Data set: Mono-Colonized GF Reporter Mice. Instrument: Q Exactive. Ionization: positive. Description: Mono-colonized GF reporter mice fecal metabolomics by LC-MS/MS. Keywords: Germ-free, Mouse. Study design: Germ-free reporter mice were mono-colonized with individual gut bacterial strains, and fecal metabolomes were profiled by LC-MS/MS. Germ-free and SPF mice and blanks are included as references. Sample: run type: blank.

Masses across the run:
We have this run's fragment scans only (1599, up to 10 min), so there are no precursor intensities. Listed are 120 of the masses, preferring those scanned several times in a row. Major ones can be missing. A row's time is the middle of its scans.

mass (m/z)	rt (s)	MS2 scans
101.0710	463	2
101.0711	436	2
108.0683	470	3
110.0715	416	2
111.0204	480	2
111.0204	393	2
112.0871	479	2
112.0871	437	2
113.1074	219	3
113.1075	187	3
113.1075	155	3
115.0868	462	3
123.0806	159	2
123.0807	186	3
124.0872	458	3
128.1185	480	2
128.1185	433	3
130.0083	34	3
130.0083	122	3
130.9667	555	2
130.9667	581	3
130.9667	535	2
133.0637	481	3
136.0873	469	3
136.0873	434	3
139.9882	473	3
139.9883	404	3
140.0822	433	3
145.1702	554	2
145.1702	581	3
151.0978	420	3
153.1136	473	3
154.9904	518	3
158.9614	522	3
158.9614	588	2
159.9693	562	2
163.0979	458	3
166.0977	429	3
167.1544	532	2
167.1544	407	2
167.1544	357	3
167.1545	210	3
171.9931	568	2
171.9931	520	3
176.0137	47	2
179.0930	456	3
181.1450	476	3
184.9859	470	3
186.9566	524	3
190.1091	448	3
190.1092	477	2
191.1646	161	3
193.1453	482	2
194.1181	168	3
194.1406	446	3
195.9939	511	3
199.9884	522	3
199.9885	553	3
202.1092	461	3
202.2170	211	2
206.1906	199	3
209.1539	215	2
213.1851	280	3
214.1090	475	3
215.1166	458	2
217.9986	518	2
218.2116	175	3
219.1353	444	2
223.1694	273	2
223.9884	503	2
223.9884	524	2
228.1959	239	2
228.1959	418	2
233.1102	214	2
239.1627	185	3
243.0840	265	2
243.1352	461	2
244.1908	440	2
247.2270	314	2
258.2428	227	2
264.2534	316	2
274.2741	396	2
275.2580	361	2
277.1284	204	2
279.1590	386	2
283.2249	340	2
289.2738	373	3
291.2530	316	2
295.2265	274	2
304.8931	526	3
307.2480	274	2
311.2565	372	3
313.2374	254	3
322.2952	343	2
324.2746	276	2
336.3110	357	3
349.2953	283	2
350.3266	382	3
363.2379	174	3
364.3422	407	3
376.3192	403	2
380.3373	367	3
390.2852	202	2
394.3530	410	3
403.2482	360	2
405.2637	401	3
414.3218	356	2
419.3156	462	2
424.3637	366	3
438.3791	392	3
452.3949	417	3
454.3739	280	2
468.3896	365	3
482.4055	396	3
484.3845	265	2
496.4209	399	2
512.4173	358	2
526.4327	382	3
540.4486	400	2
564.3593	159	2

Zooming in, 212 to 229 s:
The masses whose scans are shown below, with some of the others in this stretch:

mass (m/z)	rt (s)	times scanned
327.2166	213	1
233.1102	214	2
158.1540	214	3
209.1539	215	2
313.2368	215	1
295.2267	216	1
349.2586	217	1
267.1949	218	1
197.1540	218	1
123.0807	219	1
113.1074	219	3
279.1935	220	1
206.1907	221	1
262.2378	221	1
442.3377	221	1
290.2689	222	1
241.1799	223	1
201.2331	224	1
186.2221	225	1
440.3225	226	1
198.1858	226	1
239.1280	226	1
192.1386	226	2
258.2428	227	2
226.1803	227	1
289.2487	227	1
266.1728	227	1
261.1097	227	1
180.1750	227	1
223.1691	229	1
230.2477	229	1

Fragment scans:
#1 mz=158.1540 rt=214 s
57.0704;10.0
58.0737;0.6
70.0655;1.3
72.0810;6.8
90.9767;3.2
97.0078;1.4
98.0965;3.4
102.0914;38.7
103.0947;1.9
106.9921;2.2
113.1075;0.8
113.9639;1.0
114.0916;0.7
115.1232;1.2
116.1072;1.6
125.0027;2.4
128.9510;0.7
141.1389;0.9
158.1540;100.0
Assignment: Ion formula C9H20NO+; adduct and structure open. Confidence 1.00.
Peaks:
  m/z 57.0704 C4H9+
  m/z 72.0810 C4H10N+ (C5H10O lost)
  m/z 98.0965 C6H12N+ (C3H8O lost)
  m/z 102.0914 C5H12NO+ (C4H8 lost)
  m/z 116.1072 C6H14NO+ (C3H6 lost)
  m/z 158.1540 C9H20NO+ (precursor)

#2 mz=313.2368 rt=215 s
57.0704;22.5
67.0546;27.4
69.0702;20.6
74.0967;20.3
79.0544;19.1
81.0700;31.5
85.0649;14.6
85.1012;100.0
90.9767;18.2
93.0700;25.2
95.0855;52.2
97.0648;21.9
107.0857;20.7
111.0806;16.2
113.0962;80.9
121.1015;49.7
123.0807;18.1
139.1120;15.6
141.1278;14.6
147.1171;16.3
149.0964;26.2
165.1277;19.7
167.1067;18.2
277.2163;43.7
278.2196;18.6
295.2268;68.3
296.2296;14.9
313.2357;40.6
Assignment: Ion formula C18H33O4+; adduct and structure open. Confidence 0.99.
Peaks:
  m/z 57.0704 C4H9+
  m/z 67.0546 C5H7+
  m/z 69.0702 C5H9+
  m/z 79.0544 C6H7+
  m/z 81.0700 C6H9+
  m/z 85.0649 C5H9O+
  m/z 85.1012 C6H13+
  m/z 93.0700 C7H9+
  m/z 95.0855 C7H11+
  m/z 97.0648 C6H9O+
  m/z 107.0857 C8H11+
  m/z 111.0806 C7H11O+
  m/z 113.0962 C7H13O+
  m/z 121.1015 C9H13+
  m/z 123.0807 C8H11O+
  m/z 139.1120 C9H15O+
  m/z 141.1278 C9H17O+
  m/z 147.1171 C11H15+
  m/z 149.0964 C10H13O+
  m/z 165.1277 C11H17O+
  m/z 167.1067 C10H15O2+
  m/z 277.2163 C18H29O2+ (2 H2O lost)
  m/z 295.2268 C18H31O3+ (H2O lost)
  m/z 313.2357 C18H33O4+ (precursor)

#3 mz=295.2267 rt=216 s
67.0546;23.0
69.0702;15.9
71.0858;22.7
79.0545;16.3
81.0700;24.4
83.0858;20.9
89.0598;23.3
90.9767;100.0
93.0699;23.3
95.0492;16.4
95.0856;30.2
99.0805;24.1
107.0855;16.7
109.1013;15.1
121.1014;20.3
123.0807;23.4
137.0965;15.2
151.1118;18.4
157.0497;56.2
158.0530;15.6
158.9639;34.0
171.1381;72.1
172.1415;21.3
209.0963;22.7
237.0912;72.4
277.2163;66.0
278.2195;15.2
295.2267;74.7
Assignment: Likely formula C18H30O3 ([M+H]+, ion C18H31O3+). Confidence 0.78.
Peaks:
  m/z 67.0546 C5H7+
  m/z 69.0702 C5H9+
  m/z 71.0858 C5H11+
  m/z 79.0545 C6H7+
  m/z 81.0700 C6H9+
  m/z 83.0858 C6H11+
  m/z 93.0699 C7H9+
  m/z 95.0492 C6H7O+
  m/z 95.0856 C7H11+
  m/z 99.0805 C6H11O+
  m/z 107.0855 C8H11+
  m/z 109.1013 C8H13+
  m/z 121.1014 C9H13+
  m/z 123.0807 C8H11O+
  m/z 137.0965 C9H13O+
  m/z 151.1118 C10H15O+
  m/z 171.1381 C10H19O2+
  m/z 277.2163 C18H29O2+ (H2O lost)
  m/z 295.2267 C18H31O3+ (precursor)

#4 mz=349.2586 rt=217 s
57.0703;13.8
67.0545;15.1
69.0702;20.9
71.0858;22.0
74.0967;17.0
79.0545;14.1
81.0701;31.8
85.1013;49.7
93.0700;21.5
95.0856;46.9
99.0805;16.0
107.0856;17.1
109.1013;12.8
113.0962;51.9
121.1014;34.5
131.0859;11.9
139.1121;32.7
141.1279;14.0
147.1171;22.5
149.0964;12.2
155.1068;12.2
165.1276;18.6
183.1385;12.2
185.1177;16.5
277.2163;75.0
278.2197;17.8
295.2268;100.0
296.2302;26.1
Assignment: Likely formula C18H36O6 ([M+H]+, ion C18H37O6+). Confidence 0.98.
Candidates for C18H36O6 [M+H]+, with the chance of each:
  9,10,12,13-Tetrahydroxyoctadecanoic acid, CCCCCC(O)C(O)CC(O)C(O)CCCCCCCC(=O)O 34%
  Tetrasclerol E, CCCC(O)C(O)CCC(O)C(O)CCCCCCCCC(=O)O 6%
  other 60%
Peaks:
  m/z 57.0703 C4H9+
  m/z 67.0545 C5H7+
  m/z 69.0702 C5H9+
  m/z 71.0858 C5H11+
  m/z 79.0545 C6H7+
  m/z 81.0701 C6H9+
  m/z 85.1013 C6H13+
  m/z 93.0700 C7H9+
  m/z 95.0856 C7H11+
  m/z 99.0805 C6H11O+
  m/z 107.0856 C8H11+
  m/z 109.1013 C8H13+
  m/z 113.0962 C7H13O+
  m/z 121.1014 C9H13+
  m/z 131.0859 C10H11+
  m/z 139.1121 C9H15O+
  m/z 141.1279 C9H17O+
  m/z 147.1171 C11H15+
  m/z 149.0964 C10H13O+
  m/z 155.1068 C9H15O2+
  m/z 165.1276 C11H17O+
  m/z 183.1385 C11H19O2+
  m/z 185.1177 C10H17O3+
  m/z 277.2163 C18H29O2+
  m/z 295.2268 C18H31O3+ (3 H2O lost)

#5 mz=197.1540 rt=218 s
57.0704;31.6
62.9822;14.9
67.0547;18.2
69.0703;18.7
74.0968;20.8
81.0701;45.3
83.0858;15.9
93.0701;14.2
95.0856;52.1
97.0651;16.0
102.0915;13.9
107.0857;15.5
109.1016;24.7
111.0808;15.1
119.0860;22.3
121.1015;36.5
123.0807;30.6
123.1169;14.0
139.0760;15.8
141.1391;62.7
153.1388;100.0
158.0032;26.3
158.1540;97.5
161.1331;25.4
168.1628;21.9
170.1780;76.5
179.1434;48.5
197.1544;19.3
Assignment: Ion formula C12H21O2+; adduct and structure open. Confidence 0.91.
Peaks:
  m/z 57.0704 C4H9+
  m/z 67.0547 C5H7+
  m/z 69.0703 C5H9+
  m/z 81.0701 C6H9+
  m/z 83.0858 C6H11+
  m/z 93.0701 C7H9+
  m/z 95.0856 C7H11+
  m/z 97.0651 C6H9O+
  m/z 107.0857 C8H11+ (C4H10O2 lost)
  m/z 109.1016 C8H13+ (C4H8O2 lost)
  m/z 111.0808 C7H11O+ (C5H10O lost)
  m/z 119.0860 C9H11+
  m/z 121.1015 C9H13+ (C3H8O2 lost)
  m/z 123.0807 C8H11O+ (C4H10O lost)
  m/z 123.1169 C9H15+ (C3H6O2 lost)
  m/z 139.0760 C8H11O2+ (C4H10 lost)
  m/z 161.1331 C12H17+ (2 H2O lost)
  m/z 179.1434 C12H19O+ (H2O lost)
  m/z 197.1544 C12H21O2+ (precursor)

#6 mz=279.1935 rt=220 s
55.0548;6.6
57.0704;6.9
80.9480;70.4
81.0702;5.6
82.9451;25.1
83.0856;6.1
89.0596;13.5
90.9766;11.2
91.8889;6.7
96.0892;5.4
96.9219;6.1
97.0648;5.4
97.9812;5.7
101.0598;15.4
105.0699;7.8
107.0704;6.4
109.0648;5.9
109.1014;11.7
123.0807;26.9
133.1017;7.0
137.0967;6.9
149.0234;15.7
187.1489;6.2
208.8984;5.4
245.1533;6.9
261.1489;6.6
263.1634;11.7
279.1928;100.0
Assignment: Ion formula probably C20H24N+. What was isolated is the M+1 isotope of that ion.

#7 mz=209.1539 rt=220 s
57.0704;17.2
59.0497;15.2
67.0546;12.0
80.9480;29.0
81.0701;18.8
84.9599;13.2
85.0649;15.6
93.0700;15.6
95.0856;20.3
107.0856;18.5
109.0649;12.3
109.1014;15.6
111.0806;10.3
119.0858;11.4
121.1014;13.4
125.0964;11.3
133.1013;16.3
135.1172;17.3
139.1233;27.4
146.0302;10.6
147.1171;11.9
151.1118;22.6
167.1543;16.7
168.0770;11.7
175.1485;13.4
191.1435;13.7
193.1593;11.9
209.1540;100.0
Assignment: Likely formula C13H20O2 ([M+H]+, ion C13H21O2+). Confidence 0.84.
Peaks:
  m/z 57.0704 C4H9+
  m/z 59.0497 C3H7O+
  m/z 67.0546 C5H7+
  m/z 81.0701 C6H9+
  m/z 85.0649 C5H9O+
  m/z 93.0700 C7H9+
  m/z 95.0856 C7H11+
  m/z 107.0856 C8H11+
  m/z 109.0649 C7H9O+
  m/z 109.1014 C8H13+
  m/z 111.0806 C7H11O+ (C6H10O lost)
  m/z 119.0858 C9H11+ (C4H10O2 lost)
  m/z 121.1014 C9H13+ (C4H8O2 lost)
  m/z 125.0964 C8H13O+ (C5H8O lost)
  m/z 133.1013 C10H13+ (C3H8O2 lost)
  m/z 135.1172 C10H15+ (C3H6O2 lost)
  m/z 147.1171 C11H15+ (C2H6O2 lost)
  m/z 151.1118 C10H15O+ (C3H6O lost)
  m/z 191.1435 C13H19O+ (H2O lost)
  m/z 209.1540 C13H21O2+ (precursor)

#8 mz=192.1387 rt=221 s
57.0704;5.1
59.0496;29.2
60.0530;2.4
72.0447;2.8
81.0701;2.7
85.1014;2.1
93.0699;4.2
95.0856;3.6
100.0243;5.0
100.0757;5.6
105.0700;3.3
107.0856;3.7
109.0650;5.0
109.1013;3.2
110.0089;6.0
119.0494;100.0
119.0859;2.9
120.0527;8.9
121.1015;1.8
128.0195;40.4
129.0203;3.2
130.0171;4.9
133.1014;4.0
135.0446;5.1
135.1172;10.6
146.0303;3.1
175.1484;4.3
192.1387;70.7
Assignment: Ion formula C12H18NO+; adduct and structure open. Confidence 1.00.
Peaks:
  m/z 57.0704 C4H9+
  m/z 59.0496 C3H7O+
  m/z 93.0699 C7H9+ (C5H9NO lost)
  m/z 100.0757 C5H10NO+ (C7H8 lost)
  m/z 109.0650 C7H9O+ (C5H9N lost)
  m/z 119.0494 C8H7O+ (C4H11N lost)
  m/z 135.1172 C10H15+ (C2H3NO lost)
  m/z 192.1387 C12H18NO+ (precursor)

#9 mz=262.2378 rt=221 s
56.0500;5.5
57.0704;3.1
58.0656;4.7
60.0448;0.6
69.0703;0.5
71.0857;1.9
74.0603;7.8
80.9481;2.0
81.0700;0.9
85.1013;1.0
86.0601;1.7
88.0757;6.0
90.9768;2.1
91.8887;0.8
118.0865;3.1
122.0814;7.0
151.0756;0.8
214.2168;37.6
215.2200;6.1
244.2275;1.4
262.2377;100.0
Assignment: Ion formula C14H32NO3+; adduct and structure open. Confidence 0.98.
Peaks:
  m/z 56.0500 C3H6N+
  m/z 57.0704 C4H9+
  m/z 58.0656 C3H8N+
  m/z 71.0857 C5H11+
  m/z 74.0603 C3H8NO+
  m/z 86.0601 C4H8NO+
  m/z 88.0757 C4H10NO+
  m/z 118.0865 C5H12NO2+
  m/z 122.0814 C4H12NO3+
  m/z 214.2168 C13H28NO+ (CH4O2 lost)
  m/z 262.2377 C14H32NO3+ (precursor)

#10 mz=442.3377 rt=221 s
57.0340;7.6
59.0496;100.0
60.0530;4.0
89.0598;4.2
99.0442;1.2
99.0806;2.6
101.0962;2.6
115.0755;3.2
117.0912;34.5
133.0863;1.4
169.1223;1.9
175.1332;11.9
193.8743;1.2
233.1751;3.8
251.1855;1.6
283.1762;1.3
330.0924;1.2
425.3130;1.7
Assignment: [M+NH4]+ of C21H44O8, probably PPG (7), CC(O)COC(C)COC(C)COC(C)COC(C)COC(C)COC(C)CO. Confidence 0.86.
Candidates for C21H44O8 [M+NH4]+, with the chance of each:
  PPG (7), CC(O)COC(C)COC(C)COC(C)COC(C)COC(C)COC(C)CO 86%
  CC(O)COCC(C)OCC(C)OCC(C)OCC(C)OCC(C)OCC(C)O 3%
  other 11%
Peaks:
  m/z 57.0340 C3H5O+
  m/z 59.0496 C3H7O+
  m/z 89.0598 C4H9O2+ (piece *COC(C)CO)
  m/z 117.0912 C6H13O2+
  m/z 175.1332 C9H19O3+

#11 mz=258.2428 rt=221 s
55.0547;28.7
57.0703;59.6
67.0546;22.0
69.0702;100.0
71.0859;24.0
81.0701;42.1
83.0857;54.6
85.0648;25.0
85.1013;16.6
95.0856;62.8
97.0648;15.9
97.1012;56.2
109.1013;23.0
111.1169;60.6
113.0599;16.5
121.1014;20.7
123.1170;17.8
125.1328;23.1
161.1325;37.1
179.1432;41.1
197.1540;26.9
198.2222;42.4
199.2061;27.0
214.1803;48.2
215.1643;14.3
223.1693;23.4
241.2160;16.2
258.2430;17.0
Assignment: Ion formula C15H32NO2+; adduct and structure open. Confidence 1.00.
Peaks:
  m/z 55.0547 C4H7+
  m/z 57.0703 C4H9+
  m/z 67.0546 C5H7+
  m/z 69.0702 C5H9+
  m/z 71.0859 C5H11+
  m/z 81.0701 C6H9+
  m/z 83.0857 C6H11+
  m/z 85.0648 C5H9O+
  m/z 85.1013 C6H13+
  m/z 95.0856 C7H11+
  m/z 97.0648 C6H9O+
  m/z 97.1012 C7H13+
  m/z 109.1013 C8H13+
  m/z 111.1169 C8H15+
  m/z 113.0599 C6H9O2+
  m/z 121.1014 C9H13+
  m/z 123.1170 C9H15+
  m/z 125.1328 C9H17+
  m/z 198.2222 C13H28N+ (C2H4O2 lost)
  m/z 199.2061 C13H27O+ (C2H5NO lost)
  m/z 214.1803 C12H24NO2+ (C3H8 lost)
  m/z 241.2160 C15H29O2+ (NH3 lost)
  m/z 258.2430 C15H32NO2+ (precursor)

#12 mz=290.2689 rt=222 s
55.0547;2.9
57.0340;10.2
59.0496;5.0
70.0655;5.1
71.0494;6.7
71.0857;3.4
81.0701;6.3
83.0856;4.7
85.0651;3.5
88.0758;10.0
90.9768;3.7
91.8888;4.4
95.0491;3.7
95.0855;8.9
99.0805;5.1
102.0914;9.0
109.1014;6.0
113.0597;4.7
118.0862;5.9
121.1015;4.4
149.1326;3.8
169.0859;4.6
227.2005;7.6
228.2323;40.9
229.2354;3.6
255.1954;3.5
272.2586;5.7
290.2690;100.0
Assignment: Ion formula probably C16H36NO3+. Confidence 0.87.
Peaks:
  m/z 55.0547 C4H7+
  m/z 57.0340 C3H5O+
  m/z 59.0496 C3H7O+
  m/z 70.0655 C4H8N+
  m/z 71.0494 C4H7O+
  m/z 71.0857 C5H11+
  m/z 81.0701 C6H9+
  m/z 83.0856 C6H11+
  m/z 85.0651 C5H9O+
  m/z 88.0758 C4H10NO+
  m/z 95.0491 C6H7O+
  m/z 95.0855 C7H11+
  m/z 99.0805 C6H11O+
  m/z 102.0914 C5H12NO+
  m/z 109.1014 C8H13+
  m/z 113.0597 C6H9O2+
  m/z 118.0862 C5H12NO2+
  m/z 121.1015 C9H13+
  m/z 149.1326 C11H17+
  m/z 227.2005 C14H27O2+
  m/z 228.2323 C14H30NO+ (C2H6O2 lost)
  m/z 272.2586 C16H34NO2+ (H2O lost)
  m/z 290.2690 C16H36NO3+ (precursor)

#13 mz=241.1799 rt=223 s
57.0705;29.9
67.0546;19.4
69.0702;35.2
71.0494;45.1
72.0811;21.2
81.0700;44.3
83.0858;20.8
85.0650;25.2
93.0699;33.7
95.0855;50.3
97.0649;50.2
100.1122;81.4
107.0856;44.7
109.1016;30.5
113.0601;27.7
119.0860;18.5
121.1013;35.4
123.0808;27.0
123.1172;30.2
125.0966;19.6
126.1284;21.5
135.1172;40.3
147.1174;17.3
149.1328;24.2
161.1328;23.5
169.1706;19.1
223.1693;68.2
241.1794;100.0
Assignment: Likely formula C14H24O3 ([M+H]+, ion C14H25O3+). Confidence 0.84.
Peaks:
  m/z 57.0705 C4H9+
  m/z 67.0546 C5H7+
  m/z 69.0702 C5H9+
  m/z 71.0494 C4H7O+
  m/z 81.0700 C6H9+
  m/z 83.0858 C6H11+
  m/z 85.0650 C5H9O+
  m/z 93.0699 C7H9+
  m/z 95.0855 C7H11+
  m/z 97.0649 C6H9O+
  m/z 107.0856 C8H11+
  m/z 109.1016 C8H13+
  m/z 113.0601 C6H9O2+
  m/z 119.0860 C9H11+
  m/z 121.1013 C9H13+
  m/z 123.0808 C8H11O+
  m/z 123.1172 C9H15+
  m/z 125.0966 C8H13O+
  m/z 135.1172 C10H15+
  m/z 147.1174 C11H15+
  m/z 149.1328 C11H17+ (C3H8O3 lost)
  m/z 161.1328 C12H17+
  m/z 223.1693 C14H23O2+ (H2O lost)
  m/z 241.1794 C14H25O3+ (precursor)

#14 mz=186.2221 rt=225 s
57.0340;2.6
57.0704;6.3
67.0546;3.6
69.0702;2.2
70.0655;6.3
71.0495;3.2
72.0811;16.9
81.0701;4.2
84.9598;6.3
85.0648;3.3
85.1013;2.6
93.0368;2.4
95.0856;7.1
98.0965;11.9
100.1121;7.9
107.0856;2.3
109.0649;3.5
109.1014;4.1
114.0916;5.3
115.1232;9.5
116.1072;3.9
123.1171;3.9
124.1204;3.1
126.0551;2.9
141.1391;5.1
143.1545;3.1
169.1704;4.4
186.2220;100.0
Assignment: Ion formula probably C12H28N+.

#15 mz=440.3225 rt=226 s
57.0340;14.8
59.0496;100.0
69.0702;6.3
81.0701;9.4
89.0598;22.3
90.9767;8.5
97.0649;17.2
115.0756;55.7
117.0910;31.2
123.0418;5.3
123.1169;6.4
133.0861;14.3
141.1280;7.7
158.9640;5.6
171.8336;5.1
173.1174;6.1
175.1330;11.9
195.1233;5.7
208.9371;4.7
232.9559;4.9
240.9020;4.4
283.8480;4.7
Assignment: Likely formula C21H42O8 ([M+NH4]+, ion C21H46NO8+). Confidence 0.95. Likely class: Organooxygen compounds.
Candidates for C21H42O8 [M+NH4]+, with the chance of each:
  CC(O)COC(C)COC(C)COC(C)COC(C)COC(C)COCC1CO1 (in silico) 10%
  CC(=O)COC(C)COC(C)COC(C)COC(C)COC(C)COC(C)CO (in silico) 3%
  other 87%
Peaks:
  m/z 57.0340 C3H5O+
  m/z 59.0496 C3H7O+
  m/z 69.0702 C5H9+
  m/z 81.0701 C6H9+
  m/z 89.0598 C4H9O2+
  m/z 97.0649 C6H9O+
  m/z 115.0756 C6H11O2+
  m/z 117.0910 C6H13O2+
  m/z 123.1169 C9H15+
  m/z 133.0861 C6H13O3+
  m/z 141.1280 C9H17O+
  m/z 173.1174 C9H17O3+
  m/z 175.1330 C9H19O3+
  m/z 195.1233 C8H19O5+

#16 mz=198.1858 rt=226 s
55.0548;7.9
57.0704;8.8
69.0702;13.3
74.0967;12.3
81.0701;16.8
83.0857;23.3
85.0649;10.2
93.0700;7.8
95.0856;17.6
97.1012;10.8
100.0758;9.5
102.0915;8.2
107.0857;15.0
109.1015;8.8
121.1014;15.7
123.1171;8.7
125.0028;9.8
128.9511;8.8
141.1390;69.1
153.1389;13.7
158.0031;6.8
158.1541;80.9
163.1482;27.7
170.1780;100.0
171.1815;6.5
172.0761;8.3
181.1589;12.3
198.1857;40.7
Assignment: Ion formula C12H24NO+; adduct and structure open. A better scan would help confirm this. Confidence 0.92.
Peaks:
  m/z 55.0548 C4H7+
  m/z 57.0704 C4H9+
  m/z 69.0702 C5H9+
  m/z 81.0701 C6H9+
  m/z 83.0857 C6H11+
  m/z 85.0649 C5H9O+
  m/z 93.0700 C7H9+
  m/z 95.0856 C7H11+
  m/z 97.1012 C7H13+
  m/z 107.0857 C8H11+
  m/z 109.1015 C8H13+ (C4H11NO lost)
  m/z 121.1014 C9H13+
  m/z 123.1171 C9H15+ (C3H9NO lost)
  m/z 158.1541 C9H20NO+ (C3H4 lost)
  m/z 163.1482 C12H19+ (H2O + NH3 lost)
  m/z 181.1589 C12H21O+ (NH3 lost)
  m/z 198.1857 C12H24NO+ (precursor)

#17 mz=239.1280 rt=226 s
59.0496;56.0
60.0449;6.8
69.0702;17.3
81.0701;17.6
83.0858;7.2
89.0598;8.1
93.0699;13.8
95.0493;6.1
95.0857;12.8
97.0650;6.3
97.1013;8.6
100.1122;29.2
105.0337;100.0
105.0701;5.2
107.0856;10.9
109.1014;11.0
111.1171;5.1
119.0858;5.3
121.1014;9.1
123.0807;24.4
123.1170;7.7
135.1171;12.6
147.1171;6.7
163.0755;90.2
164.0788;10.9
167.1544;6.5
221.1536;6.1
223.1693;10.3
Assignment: Likely formula C13H18O4 ([M+H]+, ion C13H19O4+). Confidence 0.90. Likely class: Benzene and substituted derivatives. A better scan would help confirm this.
Peaks:
  m/z 59.0496 C3H7O+
  m/z 69.0702 C5H9+
  m/z 81.0701 C6H9+
  m/z 83.0858 C6H11+
  m/z 89.0598 C4H9O2+
  m/z 93.0699 C7H9+
  m/z 95.0493 C6H7O+
  m/z 95.0857 C7H11+
  m/z 97.0650 C6H9O+
  m/z 97.1013 C7H13+
  m/z 105.0337 C7H5O+
  m/z 105.0701 C8H9+
  m/z 107.0856 C8H11+
  m/z 109.1014 C8H13+
  m/z 111.1171 C8H15+
  m/z 119.0858 C9H11+
  m/z 121.1014 C9H13+
  m/z 123.0807 C8H11O+
  m/z 123.1170 C9H15+
  m/z 135.1171 C10H15+
  m/z 147.1171 C11H15+ (C2H4O4 lost)
  m/z 163.0755 C10H11O2+ (C3H8O2 lost)

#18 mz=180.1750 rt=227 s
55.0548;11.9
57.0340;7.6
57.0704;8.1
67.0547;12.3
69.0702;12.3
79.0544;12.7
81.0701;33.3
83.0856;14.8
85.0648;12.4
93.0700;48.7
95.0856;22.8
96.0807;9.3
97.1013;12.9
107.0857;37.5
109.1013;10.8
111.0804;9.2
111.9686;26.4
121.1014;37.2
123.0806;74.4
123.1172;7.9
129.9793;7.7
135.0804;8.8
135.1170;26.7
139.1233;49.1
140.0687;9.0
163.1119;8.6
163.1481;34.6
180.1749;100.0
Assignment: Ion formula C12H22N+; adduct and structure open. May be an in-source fragment. Confidence 0.99.
Peaks:
  m/z 55.0548 C4H7+
  m/z 57.0704 C4H9+
  m/z 67.0547 C5H7+
  m/z 69.0702 C5H9+
  m/z 79.0544 C6H7+
  m/z 81.0701 C6H9+ (C6H13N lost)
  m/z 83.0856 C6H11+ (C6H11N lost)
  m/z 93.0700 C7H9+ (C5H13N lost)
  m/z 95.0856 C7H11+ (C5H11N lost)
  m/z 96.0807 C6H10N+ (C6H12 lost)
  m/z 97.1013 C7H13+ (C5H9N lost)
  m/z 107.0857 C8H11+ (C4H11N lost)
  m/z 109.1013 C8H13+ (C4H9N lost)
  m/z 121.1014 C9H13+ (C3H9N lost)
  m/z 123.1172 C9H15+ (C3H7N lost)
  m/z 135.1170 C10H15+ (C2H7N lost)
  m/z 163.1481 C12H19+ (NH3 lost)
  m/z 180.1749 C12H22N+ (precursor)

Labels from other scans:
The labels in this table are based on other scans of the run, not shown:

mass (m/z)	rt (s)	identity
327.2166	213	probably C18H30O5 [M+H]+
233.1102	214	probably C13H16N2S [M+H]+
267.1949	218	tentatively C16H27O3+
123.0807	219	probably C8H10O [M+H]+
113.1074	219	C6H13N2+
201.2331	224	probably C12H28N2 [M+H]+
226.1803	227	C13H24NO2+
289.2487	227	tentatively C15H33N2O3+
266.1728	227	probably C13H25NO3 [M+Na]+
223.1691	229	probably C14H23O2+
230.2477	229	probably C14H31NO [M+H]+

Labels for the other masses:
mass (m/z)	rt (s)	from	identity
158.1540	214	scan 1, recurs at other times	C9H20NO+ (perhaps background, or a peak's tail)
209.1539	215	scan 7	probably C13H20O2 [M+H]+
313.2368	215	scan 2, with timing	probably [M+H-2H2O]+ of the molecule that gives 349.2586 (C18H36O6)
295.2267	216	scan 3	probably C18H30O3 [M+H]+
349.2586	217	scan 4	probably C18H36O6 [M+H]+
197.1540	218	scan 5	C12H21O2+
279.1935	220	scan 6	perhaps an isotope peak of C20H24N+
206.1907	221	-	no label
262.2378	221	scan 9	C14H32NO3+
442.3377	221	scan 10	likely PPG (7), C21H44O8 [M+NH4]+, usually a lab contaminant
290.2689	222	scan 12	tentatively C16H36NO3+
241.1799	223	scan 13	probably C14H24O3 [M+H]+
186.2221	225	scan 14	tentatively C12H28N+
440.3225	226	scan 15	probably C21H42O8 [M+NH4]+
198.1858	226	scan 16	probably C12H24NO+
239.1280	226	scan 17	probably C13H18O4 [M+H]+
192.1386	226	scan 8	C12H18NO+
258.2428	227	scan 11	C15H32NO2+
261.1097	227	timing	probably [M+Na]+ of the molecule that gives 239.1280 (C13H18O4)
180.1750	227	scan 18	C12H22N+

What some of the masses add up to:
- At 217 s, 2 masses probably come from one molecule, C18H36O6: 349.2586 [M+H]+ and 313.2368 [M+H-2H2O]+.
- At 226 s, 2 masses probably come from one molecule, C13H18O4: 239.1280 [M+H]+ and 261.1097 [M+Na]+.